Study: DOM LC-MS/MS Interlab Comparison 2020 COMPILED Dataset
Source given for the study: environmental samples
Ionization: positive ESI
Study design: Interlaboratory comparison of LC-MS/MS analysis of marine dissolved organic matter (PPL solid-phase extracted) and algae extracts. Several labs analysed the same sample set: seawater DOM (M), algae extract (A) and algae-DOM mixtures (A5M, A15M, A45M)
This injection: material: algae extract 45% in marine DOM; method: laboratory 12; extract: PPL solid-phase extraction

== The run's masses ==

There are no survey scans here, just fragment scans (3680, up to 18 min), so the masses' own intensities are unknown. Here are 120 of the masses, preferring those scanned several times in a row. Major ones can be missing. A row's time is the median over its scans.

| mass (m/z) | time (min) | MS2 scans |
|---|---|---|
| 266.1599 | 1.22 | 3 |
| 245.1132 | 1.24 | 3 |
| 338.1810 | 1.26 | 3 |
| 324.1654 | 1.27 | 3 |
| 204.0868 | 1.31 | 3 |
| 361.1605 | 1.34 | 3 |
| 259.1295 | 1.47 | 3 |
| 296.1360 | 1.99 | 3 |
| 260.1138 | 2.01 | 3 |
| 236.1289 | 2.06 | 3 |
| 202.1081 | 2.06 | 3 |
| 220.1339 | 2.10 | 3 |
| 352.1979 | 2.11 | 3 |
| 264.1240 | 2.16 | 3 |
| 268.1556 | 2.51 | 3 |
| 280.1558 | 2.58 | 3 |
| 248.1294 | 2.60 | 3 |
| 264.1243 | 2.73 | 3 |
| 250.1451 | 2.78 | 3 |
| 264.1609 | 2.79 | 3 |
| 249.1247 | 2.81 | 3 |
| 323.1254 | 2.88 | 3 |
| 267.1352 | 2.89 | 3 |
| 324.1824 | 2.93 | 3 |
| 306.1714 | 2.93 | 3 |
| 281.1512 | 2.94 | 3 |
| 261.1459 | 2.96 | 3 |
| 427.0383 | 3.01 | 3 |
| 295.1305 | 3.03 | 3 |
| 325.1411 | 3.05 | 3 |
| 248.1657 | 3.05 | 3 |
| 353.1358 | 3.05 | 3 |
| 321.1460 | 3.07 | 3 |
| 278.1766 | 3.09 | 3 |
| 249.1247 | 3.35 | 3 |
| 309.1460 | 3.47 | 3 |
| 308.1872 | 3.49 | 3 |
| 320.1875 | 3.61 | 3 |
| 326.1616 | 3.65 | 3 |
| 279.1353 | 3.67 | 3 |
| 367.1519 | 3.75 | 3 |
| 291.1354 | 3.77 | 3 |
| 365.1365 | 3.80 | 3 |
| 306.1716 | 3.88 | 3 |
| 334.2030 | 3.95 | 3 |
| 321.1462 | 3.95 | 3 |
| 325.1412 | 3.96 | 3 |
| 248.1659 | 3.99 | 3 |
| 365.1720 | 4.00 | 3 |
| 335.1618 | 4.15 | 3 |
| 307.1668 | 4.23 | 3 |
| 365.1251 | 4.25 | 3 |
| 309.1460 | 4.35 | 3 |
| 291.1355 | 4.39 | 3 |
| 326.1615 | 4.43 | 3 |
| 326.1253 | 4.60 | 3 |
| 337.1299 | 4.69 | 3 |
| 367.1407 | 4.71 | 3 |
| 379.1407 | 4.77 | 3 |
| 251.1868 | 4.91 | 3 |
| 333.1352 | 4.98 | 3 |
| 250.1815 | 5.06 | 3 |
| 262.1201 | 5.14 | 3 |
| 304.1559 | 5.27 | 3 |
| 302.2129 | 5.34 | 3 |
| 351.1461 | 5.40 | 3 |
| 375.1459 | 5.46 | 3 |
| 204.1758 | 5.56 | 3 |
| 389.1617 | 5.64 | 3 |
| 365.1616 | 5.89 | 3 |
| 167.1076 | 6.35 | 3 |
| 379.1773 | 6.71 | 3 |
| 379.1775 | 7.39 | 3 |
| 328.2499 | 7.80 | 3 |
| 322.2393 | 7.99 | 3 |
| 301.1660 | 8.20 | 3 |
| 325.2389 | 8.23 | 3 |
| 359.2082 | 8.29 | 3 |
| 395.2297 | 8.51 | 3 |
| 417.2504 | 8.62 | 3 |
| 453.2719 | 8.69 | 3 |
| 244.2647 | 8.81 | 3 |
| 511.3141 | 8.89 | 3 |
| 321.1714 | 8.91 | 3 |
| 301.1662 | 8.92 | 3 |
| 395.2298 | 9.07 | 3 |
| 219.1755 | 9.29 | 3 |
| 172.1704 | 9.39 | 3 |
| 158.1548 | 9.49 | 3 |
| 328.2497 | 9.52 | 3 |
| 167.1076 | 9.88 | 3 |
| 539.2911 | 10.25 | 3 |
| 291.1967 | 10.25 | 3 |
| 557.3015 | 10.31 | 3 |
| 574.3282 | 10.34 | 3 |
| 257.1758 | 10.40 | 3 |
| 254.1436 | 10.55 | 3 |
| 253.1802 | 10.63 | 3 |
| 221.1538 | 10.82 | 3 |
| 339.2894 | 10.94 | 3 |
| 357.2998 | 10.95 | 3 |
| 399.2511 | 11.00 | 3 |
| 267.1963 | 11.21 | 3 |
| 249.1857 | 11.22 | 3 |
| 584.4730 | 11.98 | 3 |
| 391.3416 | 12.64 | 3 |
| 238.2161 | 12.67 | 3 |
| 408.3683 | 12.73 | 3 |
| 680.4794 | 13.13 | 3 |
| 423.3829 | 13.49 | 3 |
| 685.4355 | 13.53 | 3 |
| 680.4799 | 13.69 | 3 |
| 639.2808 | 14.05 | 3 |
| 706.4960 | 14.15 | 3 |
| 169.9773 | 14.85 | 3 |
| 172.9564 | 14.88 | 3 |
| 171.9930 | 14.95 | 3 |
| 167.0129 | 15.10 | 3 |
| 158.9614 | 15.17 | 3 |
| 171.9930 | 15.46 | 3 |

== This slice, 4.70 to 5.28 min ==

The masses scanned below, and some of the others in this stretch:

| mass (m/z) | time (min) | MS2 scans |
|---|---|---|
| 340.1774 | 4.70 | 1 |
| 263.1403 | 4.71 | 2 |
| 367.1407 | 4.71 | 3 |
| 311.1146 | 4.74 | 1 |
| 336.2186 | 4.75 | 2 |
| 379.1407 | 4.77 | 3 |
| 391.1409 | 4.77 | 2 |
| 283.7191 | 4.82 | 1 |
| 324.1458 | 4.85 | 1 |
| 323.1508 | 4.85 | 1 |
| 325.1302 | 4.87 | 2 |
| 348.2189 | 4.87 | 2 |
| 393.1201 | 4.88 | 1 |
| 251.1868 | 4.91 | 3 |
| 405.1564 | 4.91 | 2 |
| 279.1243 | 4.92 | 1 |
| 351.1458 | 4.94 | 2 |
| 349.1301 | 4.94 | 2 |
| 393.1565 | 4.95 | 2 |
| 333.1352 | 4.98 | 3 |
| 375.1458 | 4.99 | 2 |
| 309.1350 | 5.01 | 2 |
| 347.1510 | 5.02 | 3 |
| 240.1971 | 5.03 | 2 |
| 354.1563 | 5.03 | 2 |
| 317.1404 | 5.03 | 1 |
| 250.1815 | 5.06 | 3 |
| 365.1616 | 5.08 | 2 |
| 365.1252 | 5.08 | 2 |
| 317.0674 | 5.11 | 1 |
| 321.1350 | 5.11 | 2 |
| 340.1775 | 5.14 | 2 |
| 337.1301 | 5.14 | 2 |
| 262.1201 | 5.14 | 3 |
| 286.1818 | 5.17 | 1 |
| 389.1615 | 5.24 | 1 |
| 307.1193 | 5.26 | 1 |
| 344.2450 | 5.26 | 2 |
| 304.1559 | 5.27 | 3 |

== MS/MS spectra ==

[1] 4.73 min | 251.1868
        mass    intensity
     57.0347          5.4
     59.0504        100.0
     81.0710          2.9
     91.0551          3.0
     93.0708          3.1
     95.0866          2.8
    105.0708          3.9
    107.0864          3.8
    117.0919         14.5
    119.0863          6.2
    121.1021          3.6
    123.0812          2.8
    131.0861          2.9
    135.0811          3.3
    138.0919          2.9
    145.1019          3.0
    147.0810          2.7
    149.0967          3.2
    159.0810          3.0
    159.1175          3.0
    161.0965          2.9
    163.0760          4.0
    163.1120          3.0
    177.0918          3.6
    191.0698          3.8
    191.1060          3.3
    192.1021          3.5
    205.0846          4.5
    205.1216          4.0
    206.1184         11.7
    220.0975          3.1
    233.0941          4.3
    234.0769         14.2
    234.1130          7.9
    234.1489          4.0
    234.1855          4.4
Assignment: Tentatively Tetrapropylene glycol, CC(O)COC(C)COC(C)COC(C)CO (C12H26O5, [M+H]+). Likely class: Organooxygen compounds.
Possible structures for C12H26O5 [M+H]+ (probability):
0.51 Tetrapropylene glycol, CC(O)COC(C)COC(C)COC(C)CO
0.07 CC(O)COC(C)COCC(C)OCC(C)O
0.42 none of these
Peak assignments:
m/z 57.0347 C3H5O+
m/z 59.0504 C3H7O+
m/z 117.0919 C6H13O2+
m/z 119.0863 C9H11+

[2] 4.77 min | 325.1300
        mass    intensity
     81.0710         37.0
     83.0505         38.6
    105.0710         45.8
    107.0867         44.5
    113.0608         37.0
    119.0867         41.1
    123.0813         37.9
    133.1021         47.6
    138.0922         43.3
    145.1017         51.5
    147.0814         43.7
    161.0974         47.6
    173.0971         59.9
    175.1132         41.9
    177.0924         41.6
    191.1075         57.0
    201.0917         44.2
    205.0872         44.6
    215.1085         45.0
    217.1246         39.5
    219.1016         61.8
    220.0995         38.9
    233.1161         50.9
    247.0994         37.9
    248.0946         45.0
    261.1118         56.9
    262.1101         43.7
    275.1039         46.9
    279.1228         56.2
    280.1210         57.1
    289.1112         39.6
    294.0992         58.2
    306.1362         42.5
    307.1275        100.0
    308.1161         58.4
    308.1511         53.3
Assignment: Likely formula C16H20O7 ([M+H]+, ion C16H21O7+).
Peak assignments:
m/z 81.0710 C6H9+
m/z 83.0505 C5H7O+
m/z 105.0710 C8H9+
m/z 107.0867 C8H11+
m/z 113.0608 C6H9O2+
m/z 119.0867 C9H11+
m/z 145.1017 C11H13+
m/z 147.0814 C10H11O+
m/z 161.0974 C11H13O+
m/z 173.0971 C12H13O+
m/z 175.1132 C12H15O+
m/z 177.0924 C11H13O2+
m/z 191.1075 C12H15O2+
m/z 201.0917 C13H13O2+
m/z 205.0872 C12H13O3+
m/z 215.1085 C14H15O2+
m/z 217.1246 C14H17O2+
m/z 219.1016 C13H15O3+
m/z 279.1228 C15H19O5+ loss of CH2O2

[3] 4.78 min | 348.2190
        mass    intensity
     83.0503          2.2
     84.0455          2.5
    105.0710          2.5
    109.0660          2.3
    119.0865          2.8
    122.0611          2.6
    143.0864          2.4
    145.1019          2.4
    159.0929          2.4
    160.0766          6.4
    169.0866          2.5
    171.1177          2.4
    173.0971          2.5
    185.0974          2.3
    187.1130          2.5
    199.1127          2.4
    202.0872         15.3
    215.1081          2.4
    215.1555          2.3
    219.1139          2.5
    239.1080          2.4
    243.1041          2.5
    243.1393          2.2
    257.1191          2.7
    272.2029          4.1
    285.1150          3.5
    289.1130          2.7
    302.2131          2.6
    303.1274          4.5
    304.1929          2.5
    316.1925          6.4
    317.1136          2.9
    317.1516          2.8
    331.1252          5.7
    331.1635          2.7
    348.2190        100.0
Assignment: The ion is C20H30NO4+.
Peak assignments:
m/z 83.0503 C5H7O+
m/z 105.0710 C8H9+
m/z 109.0660 C7H9O+
m/z 119.0865 C9H11+
m/z 143.0864 C11H11+
m/z 145.1019 C11H13+
m/z 160.0766 C10H10NO+
m/z 169.0866 C9H13O3+
m/z 171.1177 C13H15+
m/z 173.0971 C12H13O+
m/z 185.0974 C13H13O+
m/z 187.1130 C13H15O+
m/z 199.1127 C14H15O+
m/z 202.0872 C12H12NO2+
m/z 215.1081 C14H15O2+
m/z 243.1393 C16H19O2+
m/z 272.2029 C18H26NO+ loss of C2H4O3
m/z 302.2131 C19H28NO2+ loss of CH2O2
m/z 304.1929 C18H26NO3+ loss of C2H4O
m/z 316.1925 C19H26NO3+ loss of CH4O
m/z 348.2190 C20H30NO4+ (precursor)

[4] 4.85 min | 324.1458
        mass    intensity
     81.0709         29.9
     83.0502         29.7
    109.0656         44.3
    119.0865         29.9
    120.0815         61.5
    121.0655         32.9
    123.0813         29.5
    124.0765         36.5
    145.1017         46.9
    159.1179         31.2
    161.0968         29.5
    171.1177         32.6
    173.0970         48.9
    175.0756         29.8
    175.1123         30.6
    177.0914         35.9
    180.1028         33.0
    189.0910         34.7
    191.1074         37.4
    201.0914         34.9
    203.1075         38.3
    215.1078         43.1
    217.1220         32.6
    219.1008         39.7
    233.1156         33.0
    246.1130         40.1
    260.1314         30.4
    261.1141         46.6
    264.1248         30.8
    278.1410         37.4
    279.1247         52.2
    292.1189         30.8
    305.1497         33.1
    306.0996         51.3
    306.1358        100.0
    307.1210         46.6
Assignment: The ion is C16H22NO6+.
Peak assignments:
m/z 81.0709 C6H9+
m/z 83.0502 C5H7O+
m/z 109.0656 C7H9O+
m/z 119.0865 C9H11+
m/z 121.0655 C8H9O+
m/z 145.1017 C11H13+
m/z 159.1179 C12H15+
m/z 161.0968 C11H13O+
m/z 171.1177 C13H15+
m/z 173.0970 C12H13O+
m/z 175.0756 C11H11O2+
m/z 175.1123 C12H15O+
m/z 177.0914 C11H13O2+
m/z 180.1028 C10H14NO2+
m/z 189.0910 C12H13O2+
m/z 191.1074 C12H15O2+
m/z 201.0914 C13H13O2+
m/z 203.1075 C13H15O2+
m/z 215.1078 C14H15O2+
m/z 246.1130 C14H16NO3+ loss of C2H6O3
m/z 261.1141 C15H17O4+ loss of CH5NO2
m/z 264.1248 C14H18NO4+ loss of C2H4O2
m/z 278.1410 C15H20NO4+ loss of CH2O2
m/z 279.1247 C15H19O5+ loss of CH3NO
m/z 292.1189 C15H18NO5+ loss of CH4O
m/z 306.1358 C16H20NO5+ loss of H2O
m/z 307.1210 C16H19O6+ loss of NH3

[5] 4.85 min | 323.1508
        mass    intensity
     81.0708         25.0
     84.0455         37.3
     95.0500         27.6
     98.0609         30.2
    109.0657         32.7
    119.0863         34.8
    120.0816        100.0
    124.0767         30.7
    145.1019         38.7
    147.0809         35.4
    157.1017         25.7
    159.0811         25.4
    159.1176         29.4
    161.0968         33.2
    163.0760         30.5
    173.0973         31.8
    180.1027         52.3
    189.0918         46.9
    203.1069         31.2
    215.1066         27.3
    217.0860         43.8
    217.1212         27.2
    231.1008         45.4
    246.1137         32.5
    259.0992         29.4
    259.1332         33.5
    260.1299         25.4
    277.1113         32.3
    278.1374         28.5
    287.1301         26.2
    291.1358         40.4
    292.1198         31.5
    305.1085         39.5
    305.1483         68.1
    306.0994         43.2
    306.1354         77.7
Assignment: Mass differences fit 2 H2O to 287.1301, C6H10O5 to 161.0968. By mass alone: 159.1176 C12H15+, 157.1017 C12H13+, 145.1019 C11H13+, 124.0767 C7H10NO+, 120.0816 C8H10N+, 119.0863 C9H11+, 109.0657 C7H9O+, 98.0609 C5H8NO+, 95.0500 C6H7O+, 84.0455 C4H6NO+, 81.0708 C6H9+. Often a marker: 120.0816 (phenylalanine immonium), 84.0455 (glutamate or glutamine fragment); isomers are possible.

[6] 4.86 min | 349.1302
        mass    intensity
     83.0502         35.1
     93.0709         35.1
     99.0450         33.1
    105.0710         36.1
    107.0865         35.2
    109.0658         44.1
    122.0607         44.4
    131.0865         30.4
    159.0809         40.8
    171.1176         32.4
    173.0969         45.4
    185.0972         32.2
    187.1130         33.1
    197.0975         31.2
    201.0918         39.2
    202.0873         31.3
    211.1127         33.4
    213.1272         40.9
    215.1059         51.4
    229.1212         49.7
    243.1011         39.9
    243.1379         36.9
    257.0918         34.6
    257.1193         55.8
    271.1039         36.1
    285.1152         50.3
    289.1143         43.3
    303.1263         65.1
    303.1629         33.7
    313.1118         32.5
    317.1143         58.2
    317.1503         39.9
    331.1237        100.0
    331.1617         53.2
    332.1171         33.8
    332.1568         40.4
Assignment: Likely formula C18H20O7 ([M+H]+, ion C18H21O7+).

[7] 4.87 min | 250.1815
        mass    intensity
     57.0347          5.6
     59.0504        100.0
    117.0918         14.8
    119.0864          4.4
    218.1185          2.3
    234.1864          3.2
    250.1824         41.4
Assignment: The ion is C15H24NO2+.
Peak assignments:
m/z 57.0347 C3H5O+
m/z 59.0504 C3H7O+
m/z 117.0918 C6H13O2+
m/z 119.0864 C9H11+
m/z 250.1824 C15H24NO2+ (precursor)

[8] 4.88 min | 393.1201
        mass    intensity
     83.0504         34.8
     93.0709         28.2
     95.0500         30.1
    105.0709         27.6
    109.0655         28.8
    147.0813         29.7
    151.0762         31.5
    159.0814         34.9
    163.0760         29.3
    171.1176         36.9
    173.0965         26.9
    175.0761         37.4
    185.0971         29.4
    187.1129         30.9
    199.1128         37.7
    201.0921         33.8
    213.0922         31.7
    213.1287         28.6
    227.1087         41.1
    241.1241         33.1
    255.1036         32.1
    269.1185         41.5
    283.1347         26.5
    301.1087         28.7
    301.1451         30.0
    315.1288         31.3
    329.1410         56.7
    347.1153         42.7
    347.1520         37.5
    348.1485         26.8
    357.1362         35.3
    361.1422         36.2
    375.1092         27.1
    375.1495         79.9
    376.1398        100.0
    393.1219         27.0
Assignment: Ion formula probably C19H21O9+. May be an in-source fragment.
Peak assignments:
m/z 83.0504 C5H7O+
m/z 93.0709 C7H9+
m/z 95.0500 C6H7O+
m/z 105.0709 C8H9+
m/z 109.0655 C7H9O+
m/z 147.0813 C10H11O+
m/z 151.0762 C9H11O2+
m/z 159.0814 C11H11O+
m/z 163.0760 C10H11O2+
m/z 171.1176 C13H15+
m/z 173.0965 C12H13O+
m/z 175.0761 C11H11O2+
m/z 185.0971 C13H13O+
m/z 187.1129 C13H15O+
m/z 199.1128 C14H15O+
m/z 201.0921 C13H13O2+
m/z 213.0922 C14H13O2+
m/z 213.1287 C15H17O+
m/z 227.1087 C15H15O2+
m/z 241.1241 C16H17O2+
m/z 255.1036 C16H15O3+
m/z 269.1185 C17H17O3+
m/z 301.1087 C17H17O5+ loss of C2H4O4
m/z 347.1153 C18H19O7+ loss of CH2O2
m/z 375.1092 C19H19O8+ loss of H2O
m/z 393.1219 C19H21O9+ (precursor)

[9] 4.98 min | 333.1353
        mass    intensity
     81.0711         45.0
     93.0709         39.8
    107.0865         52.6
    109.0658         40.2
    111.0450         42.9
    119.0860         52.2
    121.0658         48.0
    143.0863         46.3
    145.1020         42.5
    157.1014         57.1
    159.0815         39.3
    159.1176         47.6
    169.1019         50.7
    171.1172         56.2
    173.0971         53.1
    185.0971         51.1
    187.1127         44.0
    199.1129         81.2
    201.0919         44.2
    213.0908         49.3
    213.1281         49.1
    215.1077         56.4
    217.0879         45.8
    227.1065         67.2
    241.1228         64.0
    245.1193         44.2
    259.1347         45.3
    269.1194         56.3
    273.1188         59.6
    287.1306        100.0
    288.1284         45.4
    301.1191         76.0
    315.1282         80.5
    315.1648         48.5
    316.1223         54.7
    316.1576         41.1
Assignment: Likely formula C18H20O6 ([M+H]+, ion C18H21O6+).
Peak assignments:
m/z 81.0711 C6H9+
m/z 93.0709 C7H9+
m/z 107.0865 C8H11+
m/z 109.0658 C7H9O+
m/z 111.0450 C6H7O2+
m/z 119.0860 C9H11+
m/z 121.0658 C8H9O+
m/z 143.0863 C11H11+
m/z 145.1020 C11H13+
m/z 157.1014 C12H13+
m/z 159.0815 C11H11O+
m/z 159.1176 C12H15+
m/z 169.1019 C13H13+
m/z 171.1172 C13H15+
m/z 173.0971 C12H13O+
m/z 185.0971 C13H13O+
m/z 187.1127 C13H15O+
m/z 199.1129 C14H15O+
m/z 201.0919 C13H13O2+
m/z 213.1281 C15H17O+
m/z 215.1077 C14H15O2+
m/z 217.0879 C13H13O3+
m/z 241.1228 C16H17O2+ loss of C2H4O4
m/z 245.1193 C15H17O3+ loss of C3H4O3
m/z 259.1347 C16H19O3+ loss of C2H2O3
m/z 269.1194 C17H17O3+ loss of CH2O2 + H2O
m/z 287.1306 C17H19O4+ loss of CH2O2

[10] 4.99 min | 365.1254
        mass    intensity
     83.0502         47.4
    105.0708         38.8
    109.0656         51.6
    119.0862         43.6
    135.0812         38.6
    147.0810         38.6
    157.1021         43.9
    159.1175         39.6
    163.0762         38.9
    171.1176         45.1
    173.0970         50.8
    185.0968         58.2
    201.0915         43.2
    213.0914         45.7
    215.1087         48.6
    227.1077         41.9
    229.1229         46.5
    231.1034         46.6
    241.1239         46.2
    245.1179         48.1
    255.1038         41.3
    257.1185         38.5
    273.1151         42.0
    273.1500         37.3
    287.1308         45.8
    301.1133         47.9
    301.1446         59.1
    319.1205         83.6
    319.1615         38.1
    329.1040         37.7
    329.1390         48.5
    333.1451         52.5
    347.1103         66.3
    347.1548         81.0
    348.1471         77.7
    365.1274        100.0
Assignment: Ion formula probably C18H21O8+.
Peak assignments:
m/z 83.0502 C5H7O+
m/z 105.0708 C8H9+
m/z 109.0656 C7H9O+
m/z 119.0862 C9H11+
m/z 147.0810 C10H11O+
m/z 157.1021 C12H13+
m/z 159.1175 C12H15+
m/z 163.0762 C10H11O2+
m/z 171.1176 C13H15+
m/z 173.0970 C12H13O+
m/z 185.0968 C13H13O+
m/z 201.0915 C13H13O2+
m/z 213.0914 C14H13O2+
m/z 215.1087 C14H15O2+
m/z 227.1077 C15H15O2+
m/z 229.1229 C15H17O2+
m/z 231.1034 C14H15O3+
m/z 241.1239 C16H17O2+
m/z 245.1179 C15H17O3+
m/z 255.1038 C16H15O3+
m/z 257.1185 C16H17O3+
m/z 273.1151 C16H17O4+ loss of C2H4O4
m/z 287.1308 C17H19O4+ loss of CH2O4
m/z 319.1205 C17H19O6+ loss of CH2O2
m/z 329.1040 C18H17O6+ loss of 2 H2O
m/z 365.1274 C18H21O8+ (precursor)

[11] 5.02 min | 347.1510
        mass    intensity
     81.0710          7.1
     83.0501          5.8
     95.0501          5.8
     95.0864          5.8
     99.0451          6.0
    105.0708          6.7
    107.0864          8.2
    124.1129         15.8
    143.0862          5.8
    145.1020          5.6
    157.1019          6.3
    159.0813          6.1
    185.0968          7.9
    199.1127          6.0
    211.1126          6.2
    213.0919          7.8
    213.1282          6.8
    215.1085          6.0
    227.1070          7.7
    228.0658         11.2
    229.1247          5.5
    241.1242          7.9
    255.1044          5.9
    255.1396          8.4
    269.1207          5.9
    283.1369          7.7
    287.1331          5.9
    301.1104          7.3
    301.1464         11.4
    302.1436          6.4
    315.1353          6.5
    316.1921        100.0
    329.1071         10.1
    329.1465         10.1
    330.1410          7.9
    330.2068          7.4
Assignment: Likely formula C19H22O6 ([M+H]+, ion C19H23O6+).

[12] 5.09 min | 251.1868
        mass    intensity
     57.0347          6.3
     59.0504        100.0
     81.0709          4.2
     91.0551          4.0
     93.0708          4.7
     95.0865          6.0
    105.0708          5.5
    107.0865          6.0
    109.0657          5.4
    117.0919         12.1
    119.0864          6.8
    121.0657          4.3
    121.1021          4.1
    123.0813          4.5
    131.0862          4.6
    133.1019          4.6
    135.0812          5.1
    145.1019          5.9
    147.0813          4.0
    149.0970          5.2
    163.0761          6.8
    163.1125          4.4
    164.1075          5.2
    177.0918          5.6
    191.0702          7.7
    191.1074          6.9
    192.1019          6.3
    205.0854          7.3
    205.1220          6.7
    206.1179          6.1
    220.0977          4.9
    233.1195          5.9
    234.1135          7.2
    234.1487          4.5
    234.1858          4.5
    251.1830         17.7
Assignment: Tentatively Tetrapropylene glycol, CC(O)COC(C)COC(C)COC(C)CO (C12H26O5, [M+H]+). Likely class: Organooxygen compounds.
Possible structures for C12H26O5 [M+H]+ (probability):
0.51 Tetrapropylene glycol, CC(O)COC(C)COC(C)COC(C)CO
0.49 none of these
Peak assignments:
m/z 57.0347 C3H5O+
m/z 59.0504 C3H7O+
m/z 81.0709 C6H9+
m/z 91.0551 C7H7+
m/z 93.0708 C7H9+
m/z 95.0865 C7H11+
m/z 105.0708 C8H9+
m/z 107.0865 C8H11+
m/z 109.0657 C7H9O+
m/z 117.0919 C6H13O2+
m/z 119.0864 C9H11+
m/z 121.0657 C8H9O+
m/z 131.0862 C10H11+
m/z 149.0970 C10H13O+
m/z 163.1125 C11H15O+

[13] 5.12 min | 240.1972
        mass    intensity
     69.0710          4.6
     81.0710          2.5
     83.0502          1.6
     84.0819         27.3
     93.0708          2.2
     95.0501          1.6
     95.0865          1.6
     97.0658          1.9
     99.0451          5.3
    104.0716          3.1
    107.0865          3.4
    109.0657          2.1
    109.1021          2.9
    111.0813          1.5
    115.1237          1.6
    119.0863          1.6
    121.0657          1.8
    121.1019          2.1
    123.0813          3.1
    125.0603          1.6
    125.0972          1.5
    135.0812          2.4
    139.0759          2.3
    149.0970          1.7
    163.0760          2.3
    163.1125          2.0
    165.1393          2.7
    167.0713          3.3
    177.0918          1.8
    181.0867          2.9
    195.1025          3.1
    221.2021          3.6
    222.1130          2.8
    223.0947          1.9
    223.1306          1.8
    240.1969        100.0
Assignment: The ion is C14H26NO2+.
Peak assignments:
m/z 69.0710 C5H9+
m/z 81.0710 C6H9+
m/z 83.0502 C5H7O+
m/z 84.0819 C5H10N+
m/z 93.0708 C7H9+
m/z 95.0501 C6H7O+
m/z 95.0865 C7H11+
m/z 97.0658 C6H9O+
m/z 99.0451 C5H7O2+
m/z 104.0716 C4H10NO2+
m/z 107.0865 C8H11+
m/z 109.0657 C7H9O+
m/z 109.1021 C8H13+
m/z 111.0813 C7H11O+
m/z 119.0863 C9H11+
m/z 121.0657 C8H9O+
m/z 125.0603 C7H9O2+
m/z 125.0972 C8H13O+
m/z 139.0759 C8H11O2+
m/z 163.1125 C11H15O+
m/z 240.1969 C14H26NO2+ (precursor)

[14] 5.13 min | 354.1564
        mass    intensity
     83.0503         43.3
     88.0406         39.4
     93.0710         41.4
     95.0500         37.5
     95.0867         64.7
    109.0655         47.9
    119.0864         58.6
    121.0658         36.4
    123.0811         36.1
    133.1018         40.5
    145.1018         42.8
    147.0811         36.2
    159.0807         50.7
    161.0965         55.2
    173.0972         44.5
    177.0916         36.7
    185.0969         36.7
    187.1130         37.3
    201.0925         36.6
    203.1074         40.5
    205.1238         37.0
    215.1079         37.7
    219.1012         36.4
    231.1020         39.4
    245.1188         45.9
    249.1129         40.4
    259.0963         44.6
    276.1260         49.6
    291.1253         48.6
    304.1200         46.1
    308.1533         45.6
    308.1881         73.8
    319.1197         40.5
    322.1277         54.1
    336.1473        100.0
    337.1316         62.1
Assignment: The ion is C17H24NO7+.
Peak assignments:
m/z 83.0503 C5H7O+
m/z 88.0406 C3H6NO2+
m/z 93.0710 C7H9+
m/z 95.0500 C6H7O+
m/z 95.0867 C7H11+
m/z 109.0655 C7H9O+
m/z 119.0864 C9H11+
m/z 121.0658 C8H9O+
m/z 145.1018 C11H13+
m/z 147.0811 C10H11O+
m/z 159.0807 C11H11O+
m/z 161.0965 C11H13O+
m/z 173.0972 C12H13O+
m/z 177.0916 C11H13O2+
m/z 185.0969 C13H13O+
m/z 187.1130 C13H15O+
m/z 201.0925 C13H13O2+
m/z 203.1074 C13H15O2+
m/z 205.1238 C13H17O2+
m/z 215.1079 C14H15O2+
m/z 231.1020 C14H15O3+
m/z 245.1188 C15H17O3+
m/z 249.1129 C14H17O4+
m/z 276.1260 C15H18NO4+ loss of C2H6O3
m/z 291.1253 C16H19O5+ loss of CH5NO2
m/z 304.1200 C16H18NO5+
m/z 319.1197 C17H19O6+ loss of H2O + NH3
m/z 336.1473 C17H22NO6+ loss of H2O
m/z 337.1316 C17H21O7+ loss of NH3

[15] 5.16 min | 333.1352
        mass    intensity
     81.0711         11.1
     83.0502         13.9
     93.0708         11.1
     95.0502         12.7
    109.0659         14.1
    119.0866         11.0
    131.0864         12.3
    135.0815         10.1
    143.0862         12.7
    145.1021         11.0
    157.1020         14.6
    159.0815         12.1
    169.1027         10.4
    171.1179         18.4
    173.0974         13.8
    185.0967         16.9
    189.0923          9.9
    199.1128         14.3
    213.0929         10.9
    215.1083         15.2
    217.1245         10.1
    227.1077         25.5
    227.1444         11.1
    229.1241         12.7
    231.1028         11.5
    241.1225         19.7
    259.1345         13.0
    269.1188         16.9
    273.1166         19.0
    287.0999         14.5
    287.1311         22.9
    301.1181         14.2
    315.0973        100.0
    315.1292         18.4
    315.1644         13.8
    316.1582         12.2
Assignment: Mass differences fit CH2O2 to 287.1311, CH2O2 + H2O to 269.1188, C2H2O3 to 259.1345, C6H8O6 to 157.1020. By mass alone: 171.1179 C13H15+, 169.1027 C13H13+, 157.1020 C12H13+, 145.1021 C11H13+, 143.0862 C11H11+, 131.0864 C10H11+, 119.0866 C9H11+, 109.0659 C7H9O+, 95.0502 C6H7O+, 93.0708 C7H9+, 83.0502 C5H7O+, 81.0711 C6H9+.

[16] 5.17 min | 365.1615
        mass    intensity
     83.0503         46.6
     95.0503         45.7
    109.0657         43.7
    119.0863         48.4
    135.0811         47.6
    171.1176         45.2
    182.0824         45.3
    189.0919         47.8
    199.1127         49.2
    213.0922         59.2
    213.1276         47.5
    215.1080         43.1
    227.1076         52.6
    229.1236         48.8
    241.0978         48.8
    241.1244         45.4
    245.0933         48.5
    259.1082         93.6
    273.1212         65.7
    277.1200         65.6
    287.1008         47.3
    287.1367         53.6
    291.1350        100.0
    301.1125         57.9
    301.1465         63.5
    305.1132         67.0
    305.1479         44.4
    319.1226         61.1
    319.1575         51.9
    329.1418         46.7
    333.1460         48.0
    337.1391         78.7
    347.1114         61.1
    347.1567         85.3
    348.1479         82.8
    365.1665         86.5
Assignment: The ion is C19H25O7+. This scan alone may not settle the call.

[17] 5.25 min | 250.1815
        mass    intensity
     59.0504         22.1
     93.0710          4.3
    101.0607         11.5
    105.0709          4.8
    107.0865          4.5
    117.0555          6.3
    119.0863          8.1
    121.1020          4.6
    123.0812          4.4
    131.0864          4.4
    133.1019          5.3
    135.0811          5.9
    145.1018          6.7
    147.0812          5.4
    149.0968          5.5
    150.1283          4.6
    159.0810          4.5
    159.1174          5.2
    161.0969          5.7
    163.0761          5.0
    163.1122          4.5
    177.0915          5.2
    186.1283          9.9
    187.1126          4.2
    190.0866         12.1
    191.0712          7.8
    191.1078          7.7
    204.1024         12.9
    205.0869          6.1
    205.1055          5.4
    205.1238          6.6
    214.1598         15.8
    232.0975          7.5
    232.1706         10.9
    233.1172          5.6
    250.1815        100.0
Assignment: The ion is C15H24NO2+.
Peak assignments:
m/z 59.0504 C3H7O+
m/z 93.0710 C7H9+
m/z 101.0607 C5H9O2+
m/z 105.0709 C8H9+
m/z 107.0865 C8H11+
m/z 119.0863 C9H11+
m/z 131.0864 C10H11+
m/z 145.1018 C11H13+
m/z 147.0812 C10H11O+
m/z 149.0968 C10H13O+
m/z 150.1283 C10H16N+
m/z 159.1174 C12H15+ loss of C3H9NO2
m/z 161.0969 C11H13O+ loss of C4H11NO
m/z 163.0761 C10H11O2+ loss of C5H13N
m/z 163.1122 C11H15O+ loss of C4H9NO
m/z 177.0915 C11H13O2+ loss of C4H11N
m/z 186.1283 C13H16N+
m/z 187.1126 C13H15O+
m/z 191.1078 C12H15O2+ loss of C3H9N
m/z 205.1238 C13H17O2+ loss of C2H7N
m/z 214.1598 C15H20N+ loss of 2 H2O
m/z 232.1706 C15H22NO+ loss of H2O
m/z 250.1815 C15H24NO2+ (precursor)

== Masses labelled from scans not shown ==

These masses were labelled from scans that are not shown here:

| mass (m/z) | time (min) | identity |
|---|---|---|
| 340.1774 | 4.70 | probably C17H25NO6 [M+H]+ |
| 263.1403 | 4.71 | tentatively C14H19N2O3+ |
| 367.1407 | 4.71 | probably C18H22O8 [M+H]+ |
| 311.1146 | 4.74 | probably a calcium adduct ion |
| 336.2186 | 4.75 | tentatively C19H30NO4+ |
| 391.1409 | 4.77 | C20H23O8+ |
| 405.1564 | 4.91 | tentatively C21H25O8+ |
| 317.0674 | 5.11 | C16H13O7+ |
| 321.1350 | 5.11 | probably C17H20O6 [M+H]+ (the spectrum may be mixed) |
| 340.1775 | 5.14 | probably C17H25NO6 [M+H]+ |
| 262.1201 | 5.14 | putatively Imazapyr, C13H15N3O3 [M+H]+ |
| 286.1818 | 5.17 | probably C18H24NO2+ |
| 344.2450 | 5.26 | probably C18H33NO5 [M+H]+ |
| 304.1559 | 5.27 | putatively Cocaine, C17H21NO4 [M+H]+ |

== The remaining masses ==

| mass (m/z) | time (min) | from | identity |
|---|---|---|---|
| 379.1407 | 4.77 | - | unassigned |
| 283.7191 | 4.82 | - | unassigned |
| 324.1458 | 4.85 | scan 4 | C16H22NO6+ |
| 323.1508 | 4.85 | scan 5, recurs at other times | unassigned (perhaps background, or a peak's tail) |
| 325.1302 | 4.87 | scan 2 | probably C16H20O7 [M+H]+ |
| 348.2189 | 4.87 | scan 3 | C20H30NO4+ |
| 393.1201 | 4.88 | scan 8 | tentatively C19H21O9+ |
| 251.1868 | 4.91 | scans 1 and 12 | tentatively Tetrapropylene glycol, C12H26O5 [M+H]+, usually a lab contaminant |
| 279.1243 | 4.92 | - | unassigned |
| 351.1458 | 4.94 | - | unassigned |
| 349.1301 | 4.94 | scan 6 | probably C18H20O7 [M+H]+ |
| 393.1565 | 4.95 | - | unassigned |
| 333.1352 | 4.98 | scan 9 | probably C18H20O6 [M+H]+ |
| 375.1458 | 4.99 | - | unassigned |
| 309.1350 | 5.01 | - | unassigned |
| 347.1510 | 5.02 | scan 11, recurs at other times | probably C19H22O6 [M+H]+ (perhaps background, or a peak's tail) |
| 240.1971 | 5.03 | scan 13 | C14H26NO2+ |
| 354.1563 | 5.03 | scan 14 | C17H24NO7+ |
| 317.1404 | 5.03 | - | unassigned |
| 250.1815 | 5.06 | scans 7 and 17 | C15H24NO2+ |
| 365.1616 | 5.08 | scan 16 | probably C19H25O7+ |
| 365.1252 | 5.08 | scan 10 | tentatively C18H21O8+ |
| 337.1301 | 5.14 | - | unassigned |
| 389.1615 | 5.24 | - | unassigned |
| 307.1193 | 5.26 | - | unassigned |